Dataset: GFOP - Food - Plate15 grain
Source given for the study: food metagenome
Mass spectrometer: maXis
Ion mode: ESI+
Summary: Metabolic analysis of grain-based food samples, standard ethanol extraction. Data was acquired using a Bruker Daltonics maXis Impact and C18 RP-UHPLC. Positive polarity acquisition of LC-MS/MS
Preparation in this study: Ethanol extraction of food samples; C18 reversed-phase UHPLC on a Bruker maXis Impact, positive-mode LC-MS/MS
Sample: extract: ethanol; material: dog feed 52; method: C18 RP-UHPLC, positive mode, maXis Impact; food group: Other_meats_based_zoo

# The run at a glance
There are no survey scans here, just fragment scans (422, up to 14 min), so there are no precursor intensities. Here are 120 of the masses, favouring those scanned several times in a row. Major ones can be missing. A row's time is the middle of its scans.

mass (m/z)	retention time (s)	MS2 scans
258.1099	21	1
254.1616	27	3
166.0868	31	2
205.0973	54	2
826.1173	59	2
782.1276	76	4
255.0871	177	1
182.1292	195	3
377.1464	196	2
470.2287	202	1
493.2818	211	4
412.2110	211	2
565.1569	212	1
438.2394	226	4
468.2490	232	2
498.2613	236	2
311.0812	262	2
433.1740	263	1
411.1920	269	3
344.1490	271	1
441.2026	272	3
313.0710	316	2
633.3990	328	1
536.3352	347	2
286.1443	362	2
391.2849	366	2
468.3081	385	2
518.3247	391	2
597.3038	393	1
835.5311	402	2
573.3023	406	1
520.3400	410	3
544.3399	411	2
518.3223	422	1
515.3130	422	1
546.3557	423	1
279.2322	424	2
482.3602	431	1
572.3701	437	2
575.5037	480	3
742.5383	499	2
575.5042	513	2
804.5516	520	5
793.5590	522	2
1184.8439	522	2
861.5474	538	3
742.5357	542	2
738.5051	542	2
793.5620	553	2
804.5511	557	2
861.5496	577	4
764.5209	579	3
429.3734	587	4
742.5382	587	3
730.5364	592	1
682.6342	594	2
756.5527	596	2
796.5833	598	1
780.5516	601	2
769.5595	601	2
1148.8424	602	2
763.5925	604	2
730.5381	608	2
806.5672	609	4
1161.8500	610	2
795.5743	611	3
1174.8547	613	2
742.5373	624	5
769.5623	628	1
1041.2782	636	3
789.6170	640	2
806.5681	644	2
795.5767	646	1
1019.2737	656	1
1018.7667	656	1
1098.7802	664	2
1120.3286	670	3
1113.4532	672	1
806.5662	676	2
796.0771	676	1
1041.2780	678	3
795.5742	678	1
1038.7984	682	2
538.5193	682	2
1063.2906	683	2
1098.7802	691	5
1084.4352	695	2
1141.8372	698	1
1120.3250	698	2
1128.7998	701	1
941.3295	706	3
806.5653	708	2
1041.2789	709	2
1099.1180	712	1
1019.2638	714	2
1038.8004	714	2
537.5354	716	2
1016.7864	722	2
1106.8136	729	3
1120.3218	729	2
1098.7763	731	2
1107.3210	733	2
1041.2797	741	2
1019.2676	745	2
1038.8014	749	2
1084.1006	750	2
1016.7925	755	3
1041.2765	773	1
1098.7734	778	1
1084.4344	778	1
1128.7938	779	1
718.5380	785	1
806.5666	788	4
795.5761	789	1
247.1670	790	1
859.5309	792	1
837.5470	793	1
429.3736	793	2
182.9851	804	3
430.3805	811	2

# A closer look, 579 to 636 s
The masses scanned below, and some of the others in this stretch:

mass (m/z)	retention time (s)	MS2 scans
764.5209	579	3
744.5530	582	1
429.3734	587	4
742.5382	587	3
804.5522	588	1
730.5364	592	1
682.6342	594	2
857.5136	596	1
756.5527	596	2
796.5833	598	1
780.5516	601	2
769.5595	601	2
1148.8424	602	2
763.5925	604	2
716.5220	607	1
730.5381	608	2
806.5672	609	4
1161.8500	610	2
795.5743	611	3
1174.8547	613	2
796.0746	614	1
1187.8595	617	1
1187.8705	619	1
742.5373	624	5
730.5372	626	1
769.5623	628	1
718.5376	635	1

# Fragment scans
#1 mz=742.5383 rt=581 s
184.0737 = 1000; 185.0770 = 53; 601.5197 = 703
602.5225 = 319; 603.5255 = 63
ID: The ion is C41H77NO8P+. Likely class: Glycerophospholipids.
Peaks:
184.0737 C5H15NO4P+
601.5197 C39H69O4+

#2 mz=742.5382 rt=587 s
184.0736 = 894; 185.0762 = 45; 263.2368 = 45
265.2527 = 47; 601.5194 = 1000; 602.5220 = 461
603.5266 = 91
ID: The ion is C41H77NO8P+. Likely class: Glycerophospholipids.
Peaks:
184.0736 C5H15NO4P+
263.2368 C18H31O+
265.2527 C18H33O+
601.5194 C39H69O4+

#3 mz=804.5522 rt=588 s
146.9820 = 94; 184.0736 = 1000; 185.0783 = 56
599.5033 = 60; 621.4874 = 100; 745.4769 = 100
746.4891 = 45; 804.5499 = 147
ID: Lipid PC 38:7 (C46H78NO8P, [M+H]+); chains and positions are not fixed.
Peaks:
184.0736 C5H15NO4P+
599.5033 C39H67O4+
804.5499 C46H79NO8P+ precursor

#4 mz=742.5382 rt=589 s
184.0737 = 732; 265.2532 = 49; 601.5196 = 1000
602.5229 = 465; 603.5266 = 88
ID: The ion is C41H77NO8P+. Likely class: Glycerophospholipids.
Peaks:
184.0737 C5H15NO4P+
265.2532 C18H33O+
601.5196 C39H69O4+

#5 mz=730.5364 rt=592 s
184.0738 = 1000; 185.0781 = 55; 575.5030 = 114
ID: [M+H]+ of PC 32:2, C40H76NO8P (rule-based lipid annotation).
Peaks:
184.0738 C5H15NO4P+
575.5030 C37H67O4+

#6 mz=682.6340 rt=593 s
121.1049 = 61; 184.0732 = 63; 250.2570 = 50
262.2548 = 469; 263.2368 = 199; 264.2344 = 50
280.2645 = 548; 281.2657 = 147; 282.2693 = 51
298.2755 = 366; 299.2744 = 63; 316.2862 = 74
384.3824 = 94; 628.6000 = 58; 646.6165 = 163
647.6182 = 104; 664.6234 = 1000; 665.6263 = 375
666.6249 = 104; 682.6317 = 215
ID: Ion C42H84NO5+, likely [M+H]+ of C42H83NO5; structure open. Likely class: Sphingolipids.
Peaks:
263.2368 C18H31O+
280.2645 C18H34NO+
298.2755 C18H36NO2+
299.2744 C22H35+
316.2862 C18H38NO3+
646.6165 C42H80NO3+
664.6234 C42H82NO4+
682.6317 C42H84NO5+ precursor

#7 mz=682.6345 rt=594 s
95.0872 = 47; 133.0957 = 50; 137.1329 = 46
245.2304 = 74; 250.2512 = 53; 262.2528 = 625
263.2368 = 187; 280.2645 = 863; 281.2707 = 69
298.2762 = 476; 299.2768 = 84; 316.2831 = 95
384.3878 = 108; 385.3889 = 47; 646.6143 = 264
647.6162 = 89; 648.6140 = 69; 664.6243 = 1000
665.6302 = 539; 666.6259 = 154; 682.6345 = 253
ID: Ion C42H84NO5+, likely [M+H]+ of C42H83NO5; structure open. Likely class: Sphingolipids.
Peaks:
137.1329 C10H17+
262.2528 C18H32N+
263.2368 C18H31O+
280.2645 C18H34NO+
646.6143 C42H80NO3+
664.6243 C42H82NO4+
682.6345 C42H84NO5+ precursor

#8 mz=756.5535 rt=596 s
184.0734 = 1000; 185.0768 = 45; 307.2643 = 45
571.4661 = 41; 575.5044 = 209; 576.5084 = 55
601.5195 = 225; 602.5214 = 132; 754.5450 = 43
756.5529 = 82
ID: Ion C42H79NO8P+, likely [M+H]+ of C42H78NO8P; structure open. Likely class: Glycerophospholipids.
Peaks:
184.0734 C5H15NO4P+
307.2643 C20H35O2+
575.5044 C37H67O4+
601.5195 C39H69O4+
756.5529 C42H79NO8P+ precursor

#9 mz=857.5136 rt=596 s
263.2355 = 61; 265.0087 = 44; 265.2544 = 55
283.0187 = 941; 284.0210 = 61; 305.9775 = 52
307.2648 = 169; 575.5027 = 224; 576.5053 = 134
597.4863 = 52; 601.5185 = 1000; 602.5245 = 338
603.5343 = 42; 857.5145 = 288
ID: Ion C43H79NaO13P+, likely [M+Na]+ of C43H79O13P; structure open. Likely class: Glycerophospholipids.
Peaks:
263.2355 C16H32NaO+
265.0087 C6H11NaO8P+
283.0187 C6H13NaO9P+
307.2648 C20H35O2+
857.5145 C43H79NaO13P+ precursor

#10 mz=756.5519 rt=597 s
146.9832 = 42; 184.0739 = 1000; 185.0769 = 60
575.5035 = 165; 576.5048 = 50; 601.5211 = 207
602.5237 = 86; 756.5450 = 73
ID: Ion C42H79NO8P+, likely [M+H]+ of C42H78NO8P; structure open. Likely class: Glycerophospholipids.
Peaks:
184.0739 C5H15NO4P+
575.5035 C37H67O4+
601.5211 C39H69O4+

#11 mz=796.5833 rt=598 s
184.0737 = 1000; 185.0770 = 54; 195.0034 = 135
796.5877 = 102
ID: The ion is C45H83NO8P+. Likely class: Glycerophospholipids.
Peaks:
184.0737 C5H15NO4P+
796.5877 C45H83NO8P+ precursor

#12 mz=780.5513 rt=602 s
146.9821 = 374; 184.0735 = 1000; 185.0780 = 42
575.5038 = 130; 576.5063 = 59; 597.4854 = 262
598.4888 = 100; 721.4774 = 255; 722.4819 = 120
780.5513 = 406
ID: Tentative composition C42H80NNaO8P+. Likely class: Glycerophospholipids.
Peaks:
146.9821 C2H5NaO4P+
721.4774 C39H71NaO8P+
780.5513 C42H80NNaO8P+ precursor

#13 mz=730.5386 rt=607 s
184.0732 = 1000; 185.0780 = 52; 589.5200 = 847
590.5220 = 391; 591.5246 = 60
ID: The ion is C40H77NO8P+. Likely class: Glycerophospholipids.
Peaks:
184.0732 C5H15NO4P+
589.5200 C38H69O4+

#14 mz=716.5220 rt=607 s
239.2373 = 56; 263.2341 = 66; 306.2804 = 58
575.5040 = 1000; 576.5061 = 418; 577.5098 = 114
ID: Level 3: PE 34:2 | C39H74NO8P | [M+H]+.
Peaks:
239.2373 C16H31O+
306.2804 C20H36NO+
575.5040 C37H67O4+

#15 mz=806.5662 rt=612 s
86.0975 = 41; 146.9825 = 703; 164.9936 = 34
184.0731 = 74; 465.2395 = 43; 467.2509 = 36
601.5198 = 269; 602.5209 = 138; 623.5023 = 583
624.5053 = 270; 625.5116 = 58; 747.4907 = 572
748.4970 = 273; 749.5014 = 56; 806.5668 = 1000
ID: Tentative composition C44H82NNaO8P+. Likely class: Glycerophospholipids.
Peaks:
86.0975 C5H12N+
146.9825 C2H5NaO4P+
164.9936 C2H7NaO5P+
465.2395 C23H39NaO6P+
806.5668 C44H82NNaO8P+ precursor

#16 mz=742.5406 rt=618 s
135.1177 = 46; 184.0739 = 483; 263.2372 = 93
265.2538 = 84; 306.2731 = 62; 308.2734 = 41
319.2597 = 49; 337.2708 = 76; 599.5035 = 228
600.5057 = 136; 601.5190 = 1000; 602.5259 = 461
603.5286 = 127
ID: The ion is C41H77NO8P+. Likely class: Glycerophospholipids.
Peaks:
135.1177 C10H15+
184.0739 C5H15NO4P+
263.2372 C18H31O+
265.2538 C18H33O+
599.5035 C39H67O4+
601.5190 C39H69O4+
602.5259 C39H70O4+•

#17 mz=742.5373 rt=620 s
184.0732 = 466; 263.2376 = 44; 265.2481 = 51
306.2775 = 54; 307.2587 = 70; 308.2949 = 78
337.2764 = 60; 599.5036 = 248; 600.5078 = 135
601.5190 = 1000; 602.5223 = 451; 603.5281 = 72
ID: The ion is C41H77NO8P+. Likely class: Glycerophospholipids.
Peaks:
184.0732 C5H15NO4P+
263.2376 C18H31O+
308.2949 C20H38NO+
599.5036 C39H67O4+
601.5190 C39H69O4+

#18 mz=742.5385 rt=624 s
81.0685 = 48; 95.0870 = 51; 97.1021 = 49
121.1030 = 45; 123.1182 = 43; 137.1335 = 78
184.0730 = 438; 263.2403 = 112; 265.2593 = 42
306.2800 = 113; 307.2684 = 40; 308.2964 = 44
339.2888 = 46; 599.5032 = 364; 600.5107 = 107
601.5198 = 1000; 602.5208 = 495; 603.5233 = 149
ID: The ion is C41H77NO8P+. Likely class: Glycerophospholipids.
Peaks:
97.1021 C7H13+
137.1335 C10H17+
184.0730 C5H15NO4P+
306.2800 C20H36NO+
308.2964 C20H38NO+
339.2888 C21H39O3+
599.5032 C39H67O4+
600.5107 C35H71NO4P+
601.5198 C39H69O4+

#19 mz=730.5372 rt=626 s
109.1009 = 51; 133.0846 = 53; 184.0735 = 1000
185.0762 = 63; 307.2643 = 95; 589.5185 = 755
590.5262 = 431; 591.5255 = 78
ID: The ion is C40H77NO8P+. Likely class: Glycerophospholipids.
Peaks:
109.1009 C8H13+
184.0735 C5H15NO4P+
307.2643 C20H35O2+
589.5185 C38H69O4+
590.5262 C34H73NO4P+

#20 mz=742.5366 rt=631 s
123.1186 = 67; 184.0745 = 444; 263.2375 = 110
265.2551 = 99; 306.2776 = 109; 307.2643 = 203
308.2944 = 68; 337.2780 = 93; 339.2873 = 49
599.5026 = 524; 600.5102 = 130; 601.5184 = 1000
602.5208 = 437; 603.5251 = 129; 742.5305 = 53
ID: The ion is C41H77NO8P+. Likely class: Glycerophospholipids.
Peaks:
184.0745 C5H15NO4P+
263.2375 C18H31O+
307.2643 C20H35O2+
308.2944 C20H38NO+
599.5026 C39H67O4+
600.5102 C39H68O4+•
601.5184 C39H69O4+

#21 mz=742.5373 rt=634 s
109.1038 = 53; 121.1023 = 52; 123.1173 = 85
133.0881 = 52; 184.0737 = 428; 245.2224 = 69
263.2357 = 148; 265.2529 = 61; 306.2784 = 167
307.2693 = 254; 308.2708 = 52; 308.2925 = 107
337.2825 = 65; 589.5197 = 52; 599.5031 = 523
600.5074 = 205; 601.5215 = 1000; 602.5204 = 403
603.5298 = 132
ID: The ion is C41H77NO8P+. Likely class: Glycerophospholipids.
Peaks:
121.1023 C9H13+
123.1173 C9H15+
184.0737 C5H15NO4P+
265.2529 C18H33O+
589.5197 C38H69O4+
599.5031 C39H67O4+
601.5215 C39H69O4+

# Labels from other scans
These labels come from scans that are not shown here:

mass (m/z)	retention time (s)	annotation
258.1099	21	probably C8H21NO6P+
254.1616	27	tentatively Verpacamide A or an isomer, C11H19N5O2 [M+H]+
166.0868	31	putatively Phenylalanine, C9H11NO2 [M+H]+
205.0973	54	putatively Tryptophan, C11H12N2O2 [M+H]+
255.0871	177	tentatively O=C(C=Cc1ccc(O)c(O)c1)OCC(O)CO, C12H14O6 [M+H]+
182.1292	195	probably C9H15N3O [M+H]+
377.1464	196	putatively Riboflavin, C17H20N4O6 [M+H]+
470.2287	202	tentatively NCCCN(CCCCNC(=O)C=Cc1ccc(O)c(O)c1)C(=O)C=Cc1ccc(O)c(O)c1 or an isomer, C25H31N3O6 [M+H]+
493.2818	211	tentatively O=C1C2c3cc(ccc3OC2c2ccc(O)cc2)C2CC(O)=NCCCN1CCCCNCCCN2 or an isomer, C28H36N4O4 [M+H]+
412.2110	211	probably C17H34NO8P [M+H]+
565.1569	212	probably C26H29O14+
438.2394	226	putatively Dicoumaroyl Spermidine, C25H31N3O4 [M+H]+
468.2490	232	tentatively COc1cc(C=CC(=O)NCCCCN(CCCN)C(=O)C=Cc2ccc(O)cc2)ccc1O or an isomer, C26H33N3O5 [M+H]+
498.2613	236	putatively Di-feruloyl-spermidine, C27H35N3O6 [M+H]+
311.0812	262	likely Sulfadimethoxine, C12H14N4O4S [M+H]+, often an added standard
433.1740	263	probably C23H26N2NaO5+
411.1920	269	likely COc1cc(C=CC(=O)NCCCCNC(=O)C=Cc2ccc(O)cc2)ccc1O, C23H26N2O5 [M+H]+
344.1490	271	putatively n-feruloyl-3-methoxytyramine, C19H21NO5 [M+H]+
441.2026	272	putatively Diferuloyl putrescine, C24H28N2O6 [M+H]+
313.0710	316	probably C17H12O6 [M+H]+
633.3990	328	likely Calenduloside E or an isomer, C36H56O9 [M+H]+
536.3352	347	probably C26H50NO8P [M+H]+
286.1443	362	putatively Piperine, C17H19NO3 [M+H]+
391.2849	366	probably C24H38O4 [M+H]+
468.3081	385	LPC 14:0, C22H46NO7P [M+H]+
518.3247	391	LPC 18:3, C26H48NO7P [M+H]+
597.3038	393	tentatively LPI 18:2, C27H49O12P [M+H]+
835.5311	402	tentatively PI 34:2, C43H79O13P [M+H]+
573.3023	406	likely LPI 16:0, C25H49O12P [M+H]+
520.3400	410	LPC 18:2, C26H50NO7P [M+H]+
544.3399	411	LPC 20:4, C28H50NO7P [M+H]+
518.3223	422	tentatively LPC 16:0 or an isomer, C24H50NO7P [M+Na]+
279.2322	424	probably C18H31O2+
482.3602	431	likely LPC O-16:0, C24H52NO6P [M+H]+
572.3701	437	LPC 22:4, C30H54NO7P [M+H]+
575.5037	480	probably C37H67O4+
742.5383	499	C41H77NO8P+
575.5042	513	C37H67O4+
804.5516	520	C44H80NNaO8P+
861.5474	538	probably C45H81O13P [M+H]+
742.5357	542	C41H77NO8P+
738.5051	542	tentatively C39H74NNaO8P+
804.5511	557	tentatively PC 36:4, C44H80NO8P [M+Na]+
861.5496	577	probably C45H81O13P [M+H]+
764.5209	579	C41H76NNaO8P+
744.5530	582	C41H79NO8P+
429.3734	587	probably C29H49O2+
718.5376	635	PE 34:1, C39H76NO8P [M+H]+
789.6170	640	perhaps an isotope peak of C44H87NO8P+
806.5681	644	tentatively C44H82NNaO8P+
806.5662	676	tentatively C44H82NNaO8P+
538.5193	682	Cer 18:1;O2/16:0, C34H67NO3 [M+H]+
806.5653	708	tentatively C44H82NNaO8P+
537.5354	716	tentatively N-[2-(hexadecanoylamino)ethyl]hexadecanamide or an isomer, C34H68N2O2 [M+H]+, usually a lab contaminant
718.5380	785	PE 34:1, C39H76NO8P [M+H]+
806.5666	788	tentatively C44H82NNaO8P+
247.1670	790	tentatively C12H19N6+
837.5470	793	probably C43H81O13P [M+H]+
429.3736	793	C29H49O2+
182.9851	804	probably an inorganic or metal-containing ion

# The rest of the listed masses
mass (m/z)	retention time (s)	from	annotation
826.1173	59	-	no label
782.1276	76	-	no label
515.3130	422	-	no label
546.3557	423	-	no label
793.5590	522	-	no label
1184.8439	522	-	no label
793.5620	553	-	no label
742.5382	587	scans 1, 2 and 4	C41H77NO8P+
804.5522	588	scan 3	PC 38:7, C46H78NO8P [M+H]+
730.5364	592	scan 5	PC 32:2, C40H76NO8P [M+H]+
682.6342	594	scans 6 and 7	probably C42H83NO5 [M+H]+
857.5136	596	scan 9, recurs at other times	probably C43H79O13P [M+Na]+ (perhaps background, or a peak's tail)
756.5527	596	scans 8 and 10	probably C42H78NO8P [M+H]+
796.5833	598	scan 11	C45H83NO8P+
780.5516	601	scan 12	tentatively C42H80NNaO8P+
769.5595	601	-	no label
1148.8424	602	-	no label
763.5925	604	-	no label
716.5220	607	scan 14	PE 34:2, C39H74NO8P [M+H]+
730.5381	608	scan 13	C40H77NO8P+
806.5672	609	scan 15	tentatively C44H82NNaO8P+
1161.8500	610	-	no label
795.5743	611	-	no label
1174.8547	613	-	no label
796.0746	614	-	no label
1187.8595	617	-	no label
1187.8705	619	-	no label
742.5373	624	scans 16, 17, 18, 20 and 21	C41H77NO8P+
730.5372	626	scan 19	C40H77NO8P+
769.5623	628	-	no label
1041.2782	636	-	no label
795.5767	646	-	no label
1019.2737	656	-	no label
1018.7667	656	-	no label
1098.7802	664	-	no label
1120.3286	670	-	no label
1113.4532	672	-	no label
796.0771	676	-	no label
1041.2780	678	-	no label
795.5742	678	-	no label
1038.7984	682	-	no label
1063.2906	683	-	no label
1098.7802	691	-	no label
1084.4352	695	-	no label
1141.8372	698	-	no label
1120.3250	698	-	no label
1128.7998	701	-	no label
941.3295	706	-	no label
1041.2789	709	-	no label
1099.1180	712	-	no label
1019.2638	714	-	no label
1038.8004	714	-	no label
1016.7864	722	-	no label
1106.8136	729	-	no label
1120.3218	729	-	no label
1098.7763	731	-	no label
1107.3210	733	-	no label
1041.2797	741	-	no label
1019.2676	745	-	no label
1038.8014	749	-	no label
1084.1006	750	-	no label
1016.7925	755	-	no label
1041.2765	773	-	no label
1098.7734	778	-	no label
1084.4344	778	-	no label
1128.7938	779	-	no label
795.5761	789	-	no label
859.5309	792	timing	probably [M+Na]+ of the molecule that gives 837.5470 (C43H81O13P)
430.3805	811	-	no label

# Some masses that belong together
- At 793 s, 2 masses probably come from one molecule, C43H81O13P: 837.5470 [M+H]+ and 859.5309 [M+Na]+.